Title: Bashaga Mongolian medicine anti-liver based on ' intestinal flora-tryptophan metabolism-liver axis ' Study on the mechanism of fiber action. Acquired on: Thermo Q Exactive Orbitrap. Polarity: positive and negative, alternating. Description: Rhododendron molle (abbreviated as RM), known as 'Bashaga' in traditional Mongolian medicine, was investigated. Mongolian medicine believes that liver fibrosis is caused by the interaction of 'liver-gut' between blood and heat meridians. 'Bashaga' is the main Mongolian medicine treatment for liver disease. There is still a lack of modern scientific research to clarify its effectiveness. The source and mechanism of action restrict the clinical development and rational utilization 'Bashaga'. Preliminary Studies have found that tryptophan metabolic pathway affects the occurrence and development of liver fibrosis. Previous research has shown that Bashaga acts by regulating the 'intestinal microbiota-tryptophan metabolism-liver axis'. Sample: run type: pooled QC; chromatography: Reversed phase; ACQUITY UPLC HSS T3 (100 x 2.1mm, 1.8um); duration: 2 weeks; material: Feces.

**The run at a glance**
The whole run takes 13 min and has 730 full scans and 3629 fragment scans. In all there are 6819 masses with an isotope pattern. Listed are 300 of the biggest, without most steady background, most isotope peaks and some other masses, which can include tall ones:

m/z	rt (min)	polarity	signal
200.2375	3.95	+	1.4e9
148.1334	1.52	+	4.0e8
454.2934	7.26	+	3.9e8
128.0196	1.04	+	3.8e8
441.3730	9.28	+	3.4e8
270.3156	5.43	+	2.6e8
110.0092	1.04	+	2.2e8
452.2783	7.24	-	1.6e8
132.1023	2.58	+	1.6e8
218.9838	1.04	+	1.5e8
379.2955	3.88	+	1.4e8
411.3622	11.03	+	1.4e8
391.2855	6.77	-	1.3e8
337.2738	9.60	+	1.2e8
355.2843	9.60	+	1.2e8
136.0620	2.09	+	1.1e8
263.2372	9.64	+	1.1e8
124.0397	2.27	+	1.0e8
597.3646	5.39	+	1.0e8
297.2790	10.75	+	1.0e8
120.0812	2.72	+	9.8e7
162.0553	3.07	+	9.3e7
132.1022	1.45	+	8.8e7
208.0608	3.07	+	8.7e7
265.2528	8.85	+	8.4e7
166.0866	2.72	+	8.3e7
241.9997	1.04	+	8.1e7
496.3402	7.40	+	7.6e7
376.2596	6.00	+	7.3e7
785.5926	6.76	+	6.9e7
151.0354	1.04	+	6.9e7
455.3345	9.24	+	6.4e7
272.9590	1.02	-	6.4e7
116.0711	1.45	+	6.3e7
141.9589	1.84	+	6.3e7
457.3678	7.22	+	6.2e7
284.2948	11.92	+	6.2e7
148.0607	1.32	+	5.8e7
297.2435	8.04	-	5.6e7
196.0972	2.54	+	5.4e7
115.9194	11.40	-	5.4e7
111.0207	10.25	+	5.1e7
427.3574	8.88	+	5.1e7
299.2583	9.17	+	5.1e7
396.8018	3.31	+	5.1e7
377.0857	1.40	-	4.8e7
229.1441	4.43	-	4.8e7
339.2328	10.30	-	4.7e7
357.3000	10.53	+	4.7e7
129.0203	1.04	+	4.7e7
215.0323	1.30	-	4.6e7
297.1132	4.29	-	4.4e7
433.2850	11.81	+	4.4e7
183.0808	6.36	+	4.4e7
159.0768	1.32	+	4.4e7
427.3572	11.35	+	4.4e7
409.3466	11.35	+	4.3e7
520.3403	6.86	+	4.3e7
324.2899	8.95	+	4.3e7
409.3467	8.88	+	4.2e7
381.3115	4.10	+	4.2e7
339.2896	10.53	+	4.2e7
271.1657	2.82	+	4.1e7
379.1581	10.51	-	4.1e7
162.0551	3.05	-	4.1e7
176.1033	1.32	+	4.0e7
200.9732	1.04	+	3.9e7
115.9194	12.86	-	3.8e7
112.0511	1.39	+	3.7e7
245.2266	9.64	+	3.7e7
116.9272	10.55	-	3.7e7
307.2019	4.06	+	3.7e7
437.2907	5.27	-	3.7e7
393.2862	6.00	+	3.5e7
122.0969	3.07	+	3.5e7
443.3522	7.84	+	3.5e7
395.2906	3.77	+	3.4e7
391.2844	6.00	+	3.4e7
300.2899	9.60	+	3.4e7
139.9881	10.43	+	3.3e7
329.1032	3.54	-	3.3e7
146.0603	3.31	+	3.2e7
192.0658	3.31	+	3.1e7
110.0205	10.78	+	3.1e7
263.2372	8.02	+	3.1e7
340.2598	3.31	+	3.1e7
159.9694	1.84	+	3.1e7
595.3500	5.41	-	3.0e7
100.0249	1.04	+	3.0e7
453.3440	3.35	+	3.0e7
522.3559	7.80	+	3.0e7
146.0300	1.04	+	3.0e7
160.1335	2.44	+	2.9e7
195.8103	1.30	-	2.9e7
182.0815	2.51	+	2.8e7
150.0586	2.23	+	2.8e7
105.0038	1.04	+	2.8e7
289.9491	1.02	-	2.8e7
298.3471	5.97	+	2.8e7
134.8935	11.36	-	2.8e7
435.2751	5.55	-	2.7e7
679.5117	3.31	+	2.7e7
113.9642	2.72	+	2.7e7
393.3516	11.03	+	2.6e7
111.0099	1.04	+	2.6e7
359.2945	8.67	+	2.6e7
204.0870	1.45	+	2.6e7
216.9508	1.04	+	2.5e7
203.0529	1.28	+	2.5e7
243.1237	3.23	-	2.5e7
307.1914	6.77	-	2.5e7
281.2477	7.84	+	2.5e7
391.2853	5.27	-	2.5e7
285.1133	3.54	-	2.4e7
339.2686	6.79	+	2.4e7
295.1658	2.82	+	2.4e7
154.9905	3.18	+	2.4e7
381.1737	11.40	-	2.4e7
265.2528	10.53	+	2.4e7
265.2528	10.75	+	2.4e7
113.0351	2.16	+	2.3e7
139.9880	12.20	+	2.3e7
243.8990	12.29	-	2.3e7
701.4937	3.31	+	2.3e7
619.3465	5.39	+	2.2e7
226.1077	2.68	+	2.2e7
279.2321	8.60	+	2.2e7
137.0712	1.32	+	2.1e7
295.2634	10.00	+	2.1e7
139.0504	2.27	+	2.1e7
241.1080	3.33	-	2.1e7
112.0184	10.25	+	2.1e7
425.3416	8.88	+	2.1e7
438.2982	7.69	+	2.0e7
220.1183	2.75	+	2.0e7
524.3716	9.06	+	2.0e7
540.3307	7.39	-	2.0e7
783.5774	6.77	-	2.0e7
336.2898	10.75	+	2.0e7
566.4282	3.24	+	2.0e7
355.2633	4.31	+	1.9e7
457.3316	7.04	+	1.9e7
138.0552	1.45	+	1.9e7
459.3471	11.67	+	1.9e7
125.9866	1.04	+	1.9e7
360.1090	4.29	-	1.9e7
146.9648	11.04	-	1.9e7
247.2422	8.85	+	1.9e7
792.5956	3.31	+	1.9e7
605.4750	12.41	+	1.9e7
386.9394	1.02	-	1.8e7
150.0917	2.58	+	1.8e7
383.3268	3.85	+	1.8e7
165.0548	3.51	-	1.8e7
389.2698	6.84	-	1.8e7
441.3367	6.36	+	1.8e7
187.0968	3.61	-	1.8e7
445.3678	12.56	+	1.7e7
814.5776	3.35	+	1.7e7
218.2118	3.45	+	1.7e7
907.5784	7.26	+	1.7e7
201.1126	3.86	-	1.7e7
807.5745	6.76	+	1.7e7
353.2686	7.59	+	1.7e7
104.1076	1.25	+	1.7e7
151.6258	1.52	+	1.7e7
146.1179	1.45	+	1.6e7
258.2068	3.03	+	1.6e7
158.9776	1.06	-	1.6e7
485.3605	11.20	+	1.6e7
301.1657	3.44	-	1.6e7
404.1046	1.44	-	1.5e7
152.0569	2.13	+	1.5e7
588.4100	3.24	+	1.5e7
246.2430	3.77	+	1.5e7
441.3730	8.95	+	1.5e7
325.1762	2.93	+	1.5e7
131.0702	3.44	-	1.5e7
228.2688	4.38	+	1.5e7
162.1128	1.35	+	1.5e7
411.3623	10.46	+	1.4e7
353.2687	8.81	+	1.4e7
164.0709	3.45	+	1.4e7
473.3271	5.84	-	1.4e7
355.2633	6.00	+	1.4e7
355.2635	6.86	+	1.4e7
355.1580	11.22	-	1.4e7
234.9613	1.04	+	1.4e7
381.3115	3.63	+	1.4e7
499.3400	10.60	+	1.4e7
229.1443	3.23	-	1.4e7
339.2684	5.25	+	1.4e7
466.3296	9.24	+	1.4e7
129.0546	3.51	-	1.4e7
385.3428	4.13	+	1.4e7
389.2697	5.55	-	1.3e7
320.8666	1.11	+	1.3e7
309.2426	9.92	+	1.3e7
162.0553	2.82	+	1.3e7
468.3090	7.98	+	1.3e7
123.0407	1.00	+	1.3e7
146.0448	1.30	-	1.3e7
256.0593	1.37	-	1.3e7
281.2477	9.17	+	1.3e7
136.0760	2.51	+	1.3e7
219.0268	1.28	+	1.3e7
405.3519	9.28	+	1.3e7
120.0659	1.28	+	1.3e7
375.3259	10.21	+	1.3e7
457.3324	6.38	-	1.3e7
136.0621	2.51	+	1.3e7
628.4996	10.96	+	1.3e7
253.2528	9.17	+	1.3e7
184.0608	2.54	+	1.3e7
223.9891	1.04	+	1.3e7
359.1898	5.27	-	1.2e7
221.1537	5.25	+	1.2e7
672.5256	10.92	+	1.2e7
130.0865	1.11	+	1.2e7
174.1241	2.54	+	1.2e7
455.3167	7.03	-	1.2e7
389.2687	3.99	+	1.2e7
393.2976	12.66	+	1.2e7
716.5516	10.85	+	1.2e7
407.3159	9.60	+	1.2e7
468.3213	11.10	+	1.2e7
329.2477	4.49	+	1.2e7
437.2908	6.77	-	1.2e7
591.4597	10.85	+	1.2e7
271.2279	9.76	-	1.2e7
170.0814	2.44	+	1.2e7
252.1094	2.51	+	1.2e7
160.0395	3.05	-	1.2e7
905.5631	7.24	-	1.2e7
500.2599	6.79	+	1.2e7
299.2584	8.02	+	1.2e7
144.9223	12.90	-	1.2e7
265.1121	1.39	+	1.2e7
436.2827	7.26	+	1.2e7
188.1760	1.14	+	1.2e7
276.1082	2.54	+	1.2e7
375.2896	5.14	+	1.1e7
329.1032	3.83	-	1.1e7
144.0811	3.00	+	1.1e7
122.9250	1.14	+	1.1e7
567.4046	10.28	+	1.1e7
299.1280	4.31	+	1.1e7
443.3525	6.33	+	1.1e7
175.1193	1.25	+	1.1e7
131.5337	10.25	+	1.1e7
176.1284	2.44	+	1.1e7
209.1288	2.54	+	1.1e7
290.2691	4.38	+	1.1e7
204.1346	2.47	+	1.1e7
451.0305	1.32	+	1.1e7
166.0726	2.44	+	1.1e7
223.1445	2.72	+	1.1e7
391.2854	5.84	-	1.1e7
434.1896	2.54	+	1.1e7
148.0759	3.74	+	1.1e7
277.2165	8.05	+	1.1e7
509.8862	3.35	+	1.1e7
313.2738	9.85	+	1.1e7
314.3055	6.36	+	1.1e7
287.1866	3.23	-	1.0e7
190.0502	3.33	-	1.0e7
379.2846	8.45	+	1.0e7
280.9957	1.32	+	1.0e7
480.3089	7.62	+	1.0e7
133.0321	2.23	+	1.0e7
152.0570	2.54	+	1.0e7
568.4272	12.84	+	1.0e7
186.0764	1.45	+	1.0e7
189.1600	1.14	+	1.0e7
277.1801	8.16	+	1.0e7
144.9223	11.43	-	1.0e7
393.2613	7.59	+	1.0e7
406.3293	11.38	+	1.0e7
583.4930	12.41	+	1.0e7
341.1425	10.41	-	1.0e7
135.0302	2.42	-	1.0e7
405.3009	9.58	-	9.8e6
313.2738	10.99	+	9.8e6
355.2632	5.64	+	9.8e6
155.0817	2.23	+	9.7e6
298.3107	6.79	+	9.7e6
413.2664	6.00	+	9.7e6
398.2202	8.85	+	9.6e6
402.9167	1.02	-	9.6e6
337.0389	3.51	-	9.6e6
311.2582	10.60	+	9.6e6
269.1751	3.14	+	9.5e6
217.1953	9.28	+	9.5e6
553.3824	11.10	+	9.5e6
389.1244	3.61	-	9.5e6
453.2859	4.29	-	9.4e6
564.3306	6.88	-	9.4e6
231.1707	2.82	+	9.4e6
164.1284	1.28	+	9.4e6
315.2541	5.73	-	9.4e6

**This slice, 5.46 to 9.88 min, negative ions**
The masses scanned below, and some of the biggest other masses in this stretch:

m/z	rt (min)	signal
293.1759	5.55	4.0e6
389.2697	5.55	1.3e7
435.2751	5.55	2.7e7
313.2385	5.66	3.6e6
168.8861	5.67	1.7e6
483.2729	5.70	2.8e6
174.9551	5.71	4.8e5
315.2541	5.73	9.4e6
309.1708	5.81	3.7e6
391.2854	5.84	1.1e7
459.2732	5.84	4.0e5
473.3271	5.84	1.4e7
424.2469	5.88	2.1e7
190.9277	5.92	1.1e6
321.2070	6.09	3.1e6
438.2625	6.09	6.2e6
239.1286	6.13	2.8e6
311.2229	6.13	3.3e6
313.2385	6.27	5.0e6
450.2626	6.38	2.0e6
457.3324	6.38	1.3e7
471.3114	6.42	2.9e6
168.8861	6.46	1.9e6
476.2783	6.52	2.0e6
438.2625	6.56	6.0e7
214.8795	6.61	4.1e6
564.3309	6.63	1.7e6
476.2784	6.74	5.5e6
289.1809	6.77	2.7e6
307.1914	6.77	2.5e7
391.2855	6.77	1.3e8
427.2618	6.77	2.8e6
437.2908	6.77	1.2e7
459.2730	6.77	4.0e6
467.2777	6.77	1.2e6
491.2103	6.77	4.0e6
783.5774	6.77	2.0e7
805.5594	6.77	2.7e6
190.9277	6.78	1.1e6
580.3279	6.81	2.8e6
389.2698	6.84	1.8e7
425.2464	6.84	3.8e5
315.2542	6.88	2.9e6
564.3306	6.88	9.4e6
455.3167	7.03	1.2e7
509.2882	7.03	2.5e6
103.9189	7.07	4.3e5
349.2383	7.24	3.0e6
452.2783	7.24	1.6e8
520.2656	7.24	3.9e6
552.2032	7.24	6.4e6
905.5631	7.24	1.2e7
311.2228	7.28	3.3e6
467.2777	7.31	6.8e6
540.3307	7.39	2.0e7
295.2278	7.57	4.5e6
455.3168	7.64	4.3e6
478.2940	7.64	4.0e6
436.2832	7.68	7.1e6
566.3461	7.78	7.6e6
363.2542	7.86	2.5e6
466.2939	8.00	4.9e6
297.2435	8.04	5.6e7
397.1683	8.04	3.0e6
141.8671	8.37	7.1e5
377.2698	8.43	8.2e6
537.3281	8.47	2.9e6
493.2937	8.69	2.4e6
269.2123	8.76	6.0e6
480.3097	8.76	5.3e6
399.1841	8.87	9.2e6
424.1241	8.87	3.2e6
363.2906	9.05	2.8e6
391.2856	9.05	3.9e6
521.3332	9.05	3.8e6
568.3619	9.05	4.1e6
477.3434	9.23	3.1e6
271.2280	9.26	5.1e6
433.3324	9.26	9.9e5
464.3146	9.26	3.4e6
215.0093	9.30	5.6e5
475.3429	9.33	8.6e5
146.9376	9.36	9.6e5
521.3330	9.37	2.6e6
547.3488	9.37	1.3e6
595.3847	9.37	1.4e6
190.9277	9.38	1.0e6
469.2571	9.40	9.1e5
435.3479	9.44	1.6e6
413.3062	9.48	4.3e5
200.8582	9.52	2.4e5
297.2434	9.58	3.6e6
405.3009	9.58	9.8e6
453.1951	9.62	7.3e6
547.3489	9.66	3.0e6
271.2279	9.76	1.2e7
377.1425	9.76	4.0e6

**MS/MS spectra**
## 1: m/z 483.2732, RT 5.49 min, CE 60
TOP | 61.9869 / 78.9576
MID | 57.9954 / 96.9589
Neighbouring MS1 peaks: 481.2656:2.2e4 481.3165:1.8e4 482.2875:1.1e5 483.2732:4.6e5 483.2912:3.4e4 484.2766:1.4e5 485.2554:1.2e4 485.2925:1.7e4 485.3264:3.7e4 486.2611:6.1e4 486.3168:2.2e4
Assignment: Tentative composition C22H44O9P-. A better scan would help confirm this.

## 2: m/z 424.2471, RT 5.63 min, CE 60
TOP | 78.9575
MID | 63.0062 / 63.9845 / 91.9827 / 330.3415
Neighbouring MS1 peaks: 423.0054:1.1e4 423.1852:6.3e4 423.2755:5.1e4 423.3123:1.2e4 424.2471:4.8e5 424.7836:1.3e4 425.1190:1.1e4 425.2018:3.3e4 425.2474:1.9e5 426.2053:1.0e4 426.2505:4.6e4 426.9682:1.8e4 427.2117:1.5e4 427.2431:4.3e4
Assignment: Tentative composition C19H39NO7P-. Much of the strong signal is not assigned to this ion.

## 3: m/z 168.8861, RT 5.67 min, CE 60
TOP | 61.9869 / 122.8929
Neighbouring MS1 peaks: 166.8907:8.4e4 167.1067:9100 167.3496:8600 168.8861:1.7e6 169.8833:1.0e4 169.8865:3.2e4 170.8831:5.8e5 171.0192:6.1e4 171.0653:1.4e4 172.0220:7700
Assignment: Reads as inorganic or metal-containing ion.

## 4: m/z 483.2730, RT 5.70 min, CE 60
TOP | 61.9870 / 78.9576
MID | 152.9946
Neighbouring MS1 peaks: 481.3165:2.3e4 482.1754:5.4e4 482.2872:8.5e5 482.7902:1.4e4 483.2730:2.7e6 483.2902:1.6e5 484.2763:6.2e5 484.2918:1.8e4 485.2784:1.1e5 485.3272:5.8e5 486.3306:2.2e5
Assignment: Tentative composition C22H44O9P-.

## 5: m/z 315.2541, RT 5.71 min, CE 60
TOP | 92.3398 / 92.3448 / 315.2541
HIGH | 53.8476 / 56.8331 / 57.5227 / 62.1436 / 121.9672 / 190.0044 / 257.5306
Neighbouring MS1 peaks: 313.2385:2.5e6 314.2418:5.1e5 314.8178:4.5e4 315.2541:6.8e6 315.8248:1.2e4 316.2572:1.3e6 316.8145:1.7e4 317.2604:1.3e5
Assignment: Tentative composition C18H35O4-. A better scan would help confirm this. Much of the strong signal is not assigned to this ion.

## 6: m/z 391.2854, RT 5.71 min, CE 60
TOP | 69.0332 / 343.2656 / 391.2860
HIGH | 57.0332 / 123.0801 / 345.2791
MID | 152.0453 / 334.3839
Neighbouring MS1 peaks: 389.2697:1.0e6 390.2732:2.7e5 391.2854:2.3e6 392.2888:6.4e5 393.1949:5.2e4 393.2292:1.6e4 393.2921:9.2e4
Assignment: Ion formula C24H39O4-; adduct and structure open.

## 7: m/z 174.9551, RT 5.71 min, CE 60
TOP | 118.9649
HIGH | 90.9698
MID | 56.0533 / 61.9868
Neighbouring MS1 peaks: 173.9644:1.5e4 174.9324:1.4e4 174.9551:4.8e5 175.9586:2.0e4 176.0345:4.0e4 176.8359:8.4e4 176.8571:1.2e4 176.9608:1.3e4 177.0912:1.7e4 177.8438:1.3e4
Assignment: Reads as inorganic or metal-containing ion.

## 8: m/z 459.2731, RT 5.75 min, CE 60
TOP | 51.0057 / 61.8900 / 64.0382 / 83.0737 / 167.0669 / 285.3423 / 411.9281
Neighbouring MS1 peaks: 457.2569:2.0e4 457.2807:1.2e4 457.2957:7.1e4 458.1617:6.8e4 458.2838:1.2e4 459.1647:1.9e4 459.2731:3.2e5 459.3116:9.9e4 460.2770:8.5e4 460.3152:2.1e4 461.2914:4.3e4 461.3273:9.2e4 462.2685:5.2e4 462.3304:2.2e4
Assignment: Tentative composition C25H40NaO6-. Another ion of the same compound would help confirm this. Much of the strong signal is not assigned to this ion.

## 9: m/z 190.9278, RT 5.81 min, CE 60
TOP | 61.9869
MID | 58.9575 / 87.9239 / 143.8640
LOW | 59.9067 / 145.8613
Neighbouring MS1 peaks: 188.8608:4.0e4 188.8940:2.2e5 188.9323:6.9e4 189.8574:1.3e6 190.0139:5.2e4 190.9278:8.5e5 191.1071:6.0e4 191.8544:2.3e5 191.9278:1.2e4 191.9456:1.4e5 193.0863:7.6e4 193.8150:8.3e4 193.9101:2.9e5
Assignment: Reads as inorganic or metal-containing ion.

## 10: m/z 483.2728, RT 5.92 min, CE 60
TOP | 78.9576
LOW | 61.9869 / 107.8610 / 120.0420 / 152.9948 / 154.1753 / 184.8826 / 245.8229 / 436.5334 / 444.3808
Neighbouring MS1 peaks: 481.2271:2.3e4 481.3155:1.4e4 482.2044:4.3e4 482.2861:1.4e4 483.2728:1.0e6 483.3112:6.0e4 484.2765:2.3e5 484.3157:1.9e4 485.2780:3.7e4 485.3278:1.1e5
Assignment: Tentative composition C22H44O9P-.

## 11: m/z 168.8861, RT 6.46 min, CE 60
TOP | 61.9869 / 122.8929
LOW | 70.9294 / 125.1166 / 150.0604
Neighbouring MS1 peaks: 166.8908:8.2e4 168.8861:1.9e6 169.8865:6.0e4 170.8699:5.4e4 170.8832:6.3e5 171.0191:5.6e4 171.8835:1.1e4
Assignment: Reads as inorganic or metal-containing ion.

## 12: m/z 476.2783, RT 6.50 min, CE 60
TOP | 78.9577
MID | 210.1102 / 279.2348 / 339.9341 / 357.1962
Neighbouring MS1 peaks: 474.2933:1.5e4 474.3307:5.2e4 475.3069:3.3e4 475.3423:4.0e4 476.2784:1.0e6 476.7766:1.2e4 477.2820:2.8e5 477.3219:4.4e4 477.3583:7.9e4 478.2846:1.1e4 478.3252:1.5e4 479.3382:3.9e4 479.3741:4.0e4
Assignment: Tentative composition C23H43NO7P-.

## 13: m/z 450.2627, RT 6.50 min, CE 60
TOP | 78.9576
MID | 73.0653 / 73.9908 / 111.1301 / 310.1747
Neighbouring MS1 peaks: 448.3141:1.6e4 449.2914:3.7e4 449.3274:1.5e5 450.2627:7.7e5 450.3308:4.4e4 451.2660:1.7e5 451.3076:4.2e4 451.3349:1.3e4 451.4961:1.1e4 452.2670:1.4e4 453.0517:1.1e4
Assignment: Tentative composition C21H41NO7P-.

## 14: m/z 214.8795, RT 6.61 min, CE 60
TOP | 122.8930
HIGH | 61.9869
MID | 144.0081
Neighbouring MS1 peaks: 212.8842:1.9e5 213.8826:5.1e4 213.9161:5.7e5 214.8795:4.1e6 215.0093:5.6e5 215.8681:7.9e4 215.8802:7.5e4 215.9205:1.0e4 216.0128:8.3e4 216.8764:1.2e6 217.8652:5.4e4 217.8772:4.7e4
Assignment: Reads as inorganic or metal-containing ion. A better scan would help confirm this.

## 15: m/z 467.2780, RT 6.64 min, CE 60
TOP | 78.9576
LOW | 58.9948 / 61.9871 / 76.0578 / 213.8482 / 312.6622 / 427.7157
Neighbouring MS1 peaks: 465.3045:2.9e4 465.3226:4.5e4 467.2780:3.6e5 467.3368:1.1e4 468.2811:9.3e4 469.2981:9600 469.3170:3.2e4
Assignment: Tentative composition C22H44O8P-.

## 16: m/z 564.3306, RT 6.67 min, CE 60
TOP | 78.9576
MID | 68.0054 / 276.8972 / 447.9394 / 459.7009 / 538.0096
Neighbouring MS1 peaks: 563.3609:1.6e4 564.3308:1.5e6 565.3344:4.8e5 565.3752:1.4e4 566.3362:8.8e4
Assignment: Tentative composition C27H51NO9P-. A better scan would help confirm this.

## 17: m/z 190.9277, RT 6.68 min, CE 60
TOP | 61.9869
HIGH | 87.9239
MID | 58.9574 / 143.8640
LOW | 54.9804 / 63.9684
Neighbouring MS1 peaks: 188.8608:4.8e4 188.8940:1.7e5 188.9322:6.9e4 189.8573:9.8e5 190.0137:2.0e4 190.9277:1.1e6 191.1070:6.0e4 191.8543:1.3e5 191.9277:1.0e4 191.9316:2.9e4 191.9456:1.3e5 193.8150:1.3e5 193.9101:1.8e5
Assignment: Reads as inorganic or metal-containing ion.

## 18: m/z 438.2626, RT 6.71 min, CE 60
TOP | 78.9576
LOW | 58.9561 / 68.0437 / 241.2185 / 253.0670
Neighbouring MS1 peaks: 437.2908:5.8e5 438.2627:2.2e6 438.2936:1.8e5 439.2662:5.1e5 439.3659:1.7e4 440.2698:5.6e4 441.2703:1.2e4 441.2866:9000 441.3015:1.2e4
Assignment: Tentative composition C20H41NO7P-.

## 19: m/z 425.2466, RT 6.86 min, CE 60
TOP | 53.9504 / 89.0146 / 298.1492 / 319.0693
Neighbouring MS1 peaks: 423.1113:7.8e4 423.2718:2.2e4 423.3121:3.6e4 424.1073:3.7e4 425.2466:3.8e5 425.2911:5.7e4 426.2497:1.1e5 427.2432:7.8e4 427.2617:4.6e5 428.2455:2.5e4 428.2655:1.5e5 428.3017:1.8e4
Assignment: Ion formula C24H38ClO4-; adduct and structure open. Another ion of the same compound would help confirm this. Much of the strong signal is not assigned to this ion.

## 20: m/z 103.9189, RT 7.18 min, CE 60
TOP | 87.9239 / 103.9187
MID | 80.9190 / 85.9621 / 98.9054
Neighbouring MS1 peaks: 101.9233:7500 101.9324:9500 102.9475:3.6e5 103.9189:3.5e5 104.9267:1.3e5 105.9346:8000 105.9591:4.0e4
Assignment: Reads as inorganic or metal-containing ion.

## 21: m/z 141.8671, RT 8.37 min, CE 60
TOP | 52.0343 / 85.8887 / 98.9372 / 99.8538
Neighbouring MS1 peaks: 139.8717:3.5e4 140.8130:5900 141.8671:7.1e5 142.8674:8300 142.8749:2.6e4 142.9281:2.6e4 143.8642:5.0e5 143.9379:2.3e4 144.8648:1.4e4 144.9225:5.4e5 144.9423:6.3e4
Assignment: Reads as inorganic or metal-containing ion.

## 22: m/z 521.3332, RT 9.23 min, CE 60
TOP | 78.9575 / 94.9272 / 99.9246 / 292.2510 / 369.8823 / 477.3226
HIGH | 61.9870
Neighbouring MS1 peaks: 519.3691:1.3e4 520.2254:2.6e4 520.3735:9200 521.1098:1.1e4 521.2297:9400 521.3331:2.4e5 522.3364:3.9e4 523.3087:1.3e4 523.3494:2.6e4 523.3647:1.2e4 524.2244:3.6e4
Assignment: Tentative composition C26H49O10-. A better scan would help confirm this. Much of the strong signal is not assigned to this ion.

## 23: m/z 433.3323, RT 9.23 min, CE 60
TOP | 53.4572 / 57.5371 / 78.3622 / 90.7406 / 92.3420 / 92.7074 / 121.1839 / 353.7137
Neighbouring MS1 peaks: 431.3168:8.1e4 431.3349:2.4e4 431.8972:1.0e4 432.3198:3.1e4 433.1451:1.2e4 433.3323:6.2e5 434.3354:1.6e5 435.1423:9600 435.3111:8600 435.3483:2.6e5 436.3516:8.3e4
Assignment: Tentative composition C27H45O4-. A better scan would help confirm this. Much of the strong signal is not assigned to this ion.

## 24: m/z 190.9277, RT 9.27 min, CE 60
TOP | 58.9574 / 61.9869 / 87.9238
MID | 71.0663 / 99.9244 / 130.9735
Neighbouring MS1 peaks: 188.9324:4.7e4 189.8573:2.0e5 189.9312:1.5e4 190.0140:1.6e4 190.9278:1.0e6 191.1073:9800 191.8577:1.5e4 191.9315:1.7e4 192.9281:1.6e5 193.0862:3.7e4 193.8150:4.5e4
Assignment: Reads as inorganic or metal-containing ion.

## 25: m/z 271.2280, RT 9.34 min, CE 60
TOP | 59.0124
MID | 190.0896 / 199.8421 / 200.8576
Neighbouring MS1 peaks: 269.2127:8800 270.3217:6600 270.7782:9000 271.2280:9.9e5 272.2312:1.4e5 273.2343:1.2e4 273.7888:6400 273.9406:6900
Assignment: Ion formula C16H31O3-; adduct and structure open. Much of the strong signal is not assigned to this ion.

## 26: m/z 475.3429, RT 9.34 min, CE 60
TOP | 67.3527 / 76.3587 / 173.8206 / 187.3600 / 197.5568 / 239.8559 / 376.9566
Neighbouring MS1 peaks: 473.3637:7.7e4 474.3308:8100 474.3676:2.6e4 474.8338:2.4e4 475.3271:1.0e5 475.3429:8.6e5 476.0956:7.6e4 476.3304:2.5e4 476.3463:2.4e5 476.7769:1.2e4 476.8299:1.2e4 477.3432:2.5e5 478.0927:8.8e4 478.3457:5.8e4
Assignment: Tentative composition C29H47O5-. Much of the strong signal is not assigned to this ion.

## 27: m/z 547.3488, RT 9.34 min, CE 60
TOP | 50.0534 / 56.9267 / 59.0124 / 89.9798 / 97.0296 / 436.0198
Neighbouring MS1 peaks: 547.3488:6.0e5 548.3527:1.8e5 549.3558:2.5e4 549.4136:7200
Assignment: Tentative composition C28H51O10-. Much of the strong signal is not assigned to this ion.

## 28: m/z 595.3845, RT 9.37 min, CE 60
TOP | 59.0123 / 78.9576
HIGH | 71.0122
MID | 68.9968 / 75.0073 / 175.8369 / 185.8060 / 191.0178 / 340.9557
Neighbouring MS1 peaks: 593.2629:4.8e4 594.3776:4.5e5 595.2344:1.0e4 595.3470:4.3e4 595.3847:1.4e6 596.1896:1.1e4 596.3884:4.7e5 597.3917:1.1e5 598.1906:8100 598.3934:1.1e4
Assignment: Tentative composition C33H55O9-. A better scan would help confirm this. Much of the strong signal is not assigned to this ion.

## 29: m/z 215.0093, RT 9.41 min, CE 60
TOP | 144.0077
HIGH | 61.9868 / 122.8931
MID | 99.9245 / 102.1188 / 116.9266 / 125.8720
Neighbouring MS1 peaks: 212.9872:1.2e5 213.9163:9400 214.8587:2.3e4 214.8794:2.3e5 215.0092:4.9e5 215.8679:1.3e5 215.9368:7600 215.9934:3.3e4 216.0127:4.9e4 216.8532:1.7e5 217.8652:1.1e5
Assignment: Reads as inorganic or metal-containing ion.

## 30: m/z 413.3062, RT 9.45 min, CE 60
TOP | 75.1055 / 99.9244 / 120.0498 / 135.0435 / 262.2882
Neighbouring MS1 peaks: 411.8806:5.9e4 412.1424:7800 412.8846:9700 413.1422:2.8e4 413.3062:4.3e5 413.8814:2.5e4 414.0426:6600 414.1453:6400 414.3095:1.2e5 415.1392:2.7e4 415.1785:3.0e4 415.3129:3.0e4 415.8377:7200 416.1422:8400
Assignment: Tentative composition C27H41O3-. A better scan would help confirm this. Much of the strong signal is not assigned to this ion.

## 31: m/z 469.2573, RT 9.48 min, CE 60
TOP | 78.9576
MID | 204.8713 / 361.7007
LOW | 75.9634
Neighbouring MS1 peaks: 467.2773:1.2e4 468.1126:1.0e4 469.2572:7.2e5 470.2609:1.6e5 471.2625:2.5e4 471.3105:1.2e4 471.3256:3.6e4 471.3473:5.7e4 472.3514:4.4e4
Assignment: Tentative composition C21H42O9P-.

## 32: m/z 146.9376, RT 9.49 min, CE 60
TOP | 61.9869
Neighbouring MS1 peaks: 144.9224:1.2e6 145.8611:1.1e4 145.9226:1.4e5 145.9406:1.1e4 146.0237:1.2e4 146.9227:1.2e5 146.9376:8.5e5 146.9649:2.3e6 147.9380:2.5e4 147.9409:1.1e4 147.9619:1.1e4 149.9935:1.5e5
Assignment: Reads as inorganic or metal-containing ion. The spectrum may be mixed.

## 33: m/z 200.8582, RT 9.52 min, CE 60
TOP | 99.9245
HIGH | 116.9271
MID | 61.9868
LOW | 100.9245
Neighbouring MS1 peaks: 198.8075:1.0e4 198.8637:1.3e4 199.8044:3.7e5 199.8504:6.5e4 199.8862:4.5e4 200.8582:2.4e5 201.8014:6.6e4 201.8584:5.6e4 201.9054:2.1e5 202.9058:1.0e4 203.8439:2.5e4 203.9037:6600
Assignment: Reads as inorganic or metal-containing ion.

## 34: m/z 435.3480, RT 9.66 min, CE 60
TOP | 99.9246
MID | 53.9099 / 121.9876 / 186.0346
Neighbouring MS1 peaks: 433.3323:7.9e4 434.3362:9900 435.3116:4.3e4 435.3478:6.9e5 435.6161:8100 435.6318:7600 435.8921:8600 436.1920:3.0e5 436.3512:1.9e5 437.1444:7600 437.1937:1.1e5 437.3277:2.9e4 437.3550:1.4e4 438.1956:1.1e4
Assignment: Tentative composition C27H47O4-. A better scan would help confirm this. Much of the strong signal is not assigned to this ion.

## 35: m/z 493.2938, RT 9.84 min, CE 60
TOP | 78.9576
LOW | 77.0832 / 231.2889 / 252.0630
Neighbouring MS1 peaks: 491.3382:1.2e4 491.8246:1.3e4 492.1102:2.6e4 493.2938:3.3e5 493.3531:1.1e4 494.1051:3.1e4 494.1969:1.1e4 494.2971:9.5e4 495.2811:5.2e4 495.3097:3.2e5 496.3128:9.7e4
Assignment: Tentative composition C24H46O8P-.

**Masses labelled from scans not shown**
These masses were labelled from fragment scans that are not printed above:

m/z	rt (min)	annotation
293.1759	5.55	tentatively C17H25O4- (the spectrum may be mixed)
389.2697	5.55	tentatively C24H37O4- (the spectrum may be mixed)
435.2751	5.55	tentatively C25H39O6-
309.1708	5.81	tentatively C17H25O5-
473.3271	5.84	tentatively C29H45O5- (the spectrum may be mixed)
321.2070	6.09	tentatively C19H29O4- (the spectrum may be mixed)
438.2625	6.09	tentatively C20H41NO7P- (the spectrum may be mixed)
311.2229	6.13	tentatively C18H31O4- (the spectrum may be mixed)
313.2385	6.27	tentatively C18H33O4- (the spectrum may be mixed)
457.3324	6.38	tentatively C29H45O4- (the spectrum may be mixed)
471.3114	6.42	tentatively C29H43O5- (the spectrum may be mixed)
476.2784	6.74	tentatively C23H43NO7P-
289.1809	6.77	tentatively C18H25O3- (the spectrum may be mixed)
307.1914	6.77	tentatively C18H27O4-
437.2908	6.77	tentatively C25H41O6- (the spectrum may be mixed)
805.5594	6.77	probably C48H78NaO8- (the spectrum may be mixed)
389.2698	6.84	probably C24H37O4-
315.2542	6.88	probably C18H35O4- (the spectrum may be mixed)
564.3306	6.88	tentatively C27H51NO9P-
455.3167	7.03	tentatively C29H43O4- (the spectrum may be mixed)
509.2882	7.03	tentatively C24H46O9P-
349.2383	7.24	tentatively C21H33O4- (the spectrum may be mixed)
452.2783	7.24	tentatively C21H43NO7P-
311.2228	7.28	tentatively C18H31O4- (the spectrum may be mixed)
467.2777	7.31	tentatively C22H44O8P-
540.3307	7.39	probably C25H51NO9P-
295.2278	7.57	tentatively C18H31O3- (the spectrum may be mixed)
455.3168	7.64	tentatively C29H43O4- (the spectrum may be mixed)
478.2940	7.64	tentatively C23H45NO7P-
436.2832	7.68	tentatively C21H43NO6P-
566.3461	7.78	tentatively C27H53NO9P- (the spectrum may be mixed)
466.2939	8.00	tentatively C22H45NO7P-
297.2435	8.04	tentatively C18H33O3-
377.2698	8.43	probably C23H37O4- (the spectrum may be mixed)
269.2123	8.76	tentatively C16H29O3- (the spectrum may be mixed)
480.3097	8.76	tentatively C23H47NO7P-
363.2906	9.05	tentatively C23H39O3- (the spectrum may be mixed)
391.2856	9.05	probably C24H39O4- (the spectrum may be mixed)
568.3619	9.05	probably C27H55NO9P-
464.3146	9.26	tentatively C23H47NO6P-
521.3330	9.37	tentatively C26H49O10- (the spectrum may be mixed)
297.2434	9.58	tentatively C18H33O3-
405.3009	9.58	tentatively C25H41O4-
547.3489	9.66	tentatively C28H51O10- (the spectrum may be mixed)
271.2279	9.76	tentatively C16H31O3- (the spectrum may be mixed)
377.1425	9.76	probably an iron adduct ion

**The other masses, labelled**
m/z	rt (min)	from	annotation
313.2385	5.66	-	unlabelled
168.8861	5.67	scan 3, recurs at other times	probably an inorganic or metal-containing ion (perhaps background, or a peak's tail)
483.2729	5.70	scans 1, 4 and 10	tentatively C22H44O9P-
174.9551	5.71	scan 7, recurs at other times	probably an inorganic or metal-containing ion (perhaps background, or a peak's tail)
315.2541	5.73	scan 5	tentatively C18H35O4- (the spectrum may be mixed)
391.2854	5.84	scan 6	probably C24H39O4-
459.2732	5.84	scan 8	tentatively C25H40NaO6- (the spectrum may be mixed)
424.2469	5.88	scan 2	tentatively C19H39NO7P- (the spectrum may be mixed)
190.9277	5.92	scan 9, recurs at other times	probably an inorganic or metal-containing ion (perhaps background, or a peak's tail)
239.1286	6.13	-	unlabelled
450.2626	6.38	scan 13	tentatively C21H41NO7P-
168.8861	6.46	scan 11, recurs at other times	probably an inorganic or metal-containing ion (perhaps background, or a peak's tail)
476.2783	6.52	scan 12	tentatively C23H43NO7P-
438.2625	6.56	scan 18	tentatively C20H41NO7P-
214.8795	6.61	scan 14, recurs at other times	probably an inorganic or metal-containing ion (perhaps background, or a peak's tail)
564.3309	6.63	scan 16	tentatively C27H51NO9P-
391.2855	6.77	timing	probably [M-H]- of the molecule that gives 437.2908 (tentatively C24H40O4)
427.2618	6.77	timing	probably [M+Cl]- of the molecule that gives 437.2908 (tentatively C24H40O4)
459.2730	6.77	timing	probably [M-H+HCOONa]- of the molecule that gives 437.2908 (tentatively C24H40O4)
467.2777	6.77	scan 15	tentatively C22H44O8P-
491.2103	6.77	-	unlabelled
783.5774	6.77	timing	probably [2M-H]- of the molecule that gives 437.2908 (tentatively C24H40O4)
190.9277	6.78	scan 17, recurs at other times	probably an inorganic or metal-containing ion (perhaps background, or a peak's tail)
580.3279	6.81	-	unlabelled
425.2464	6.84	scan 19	probably C24H38ClO4- (the spectrum may be mixed)
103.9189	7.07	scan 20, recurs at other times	probably an inorganic or metal-containing ion (perhaps background, or a peak's tail)
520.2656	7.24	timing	probably [M-H+HCOONa]- of the molecule that gives 452.2783 (tentatively C21H44NO7P)
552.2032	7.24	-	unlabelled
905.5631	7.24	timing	probably [2M-H]- of the molecule that gives 452.2783 (tentatively C21H44NO7P)
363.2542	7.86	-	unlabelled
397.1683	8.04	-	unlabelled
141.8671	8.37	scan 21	probably an inorganic or metal-containing ion
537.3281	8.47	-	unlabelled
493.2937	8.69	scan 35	tentatively C24H46O8P-
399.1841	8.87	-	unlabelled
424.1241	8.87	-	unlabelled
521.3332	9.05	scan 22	tentatively C26H49O10- (the spectrum may be mixed)
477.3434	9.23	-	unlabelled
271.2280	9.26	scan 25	probably C16H31O3- (the spectrum may be mixed)
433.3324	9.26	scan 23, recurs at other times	tentatively C27H45O4- (the spectrum may be mixed) (perhaps background, or a peak's tail)
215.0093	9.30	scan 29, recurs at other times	probably an inorganic or metal-containing ion (perhaps background, or a peak's tail)
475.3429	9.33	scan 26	tentatively C29H47O5- (the spectrum may be mixed)
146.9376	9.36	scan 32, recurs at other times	probably an inorganic or metal-containing ion (perhaps background, or a peak's tail)
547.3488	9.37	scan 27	tentatively C28H51O10- (the spectrum may be mixed)
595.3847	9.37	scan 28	tentatively C33H55O9- (the spectrum may be mixed)
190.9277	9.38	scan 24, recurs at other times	probably an inorganic or metal-containing ion (perhaps background, or a peak's tail)
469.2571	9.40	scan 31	tentatively C21H42O9P-
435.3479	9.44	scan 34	tentatively C27H47O4- (the spectrum may be mixed)
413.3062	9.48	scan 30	tentatively C27H41O3- (the spectrum may be mixed)
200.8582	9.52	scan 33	probably an inorganic or metal-containing ion
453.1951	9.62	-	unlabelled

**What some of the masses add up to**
- At 6.77 min, 5 masses probably come from one molecule, C24H40O4: 437.2908 [M+HCOO]-, 391.2855 [M-H]-, 427.2618 [M+Cl]-, 459.2730 [M-H+HCOONa]- and 783.5774 [2M-H]-.
- At 7.24 min, 3 masses probably come from one molecule, C21H44NO7P: 452.2783 [M-H]-, 520.2656 [M-H+HCOONa]- and 905.5631 [2M-H]-.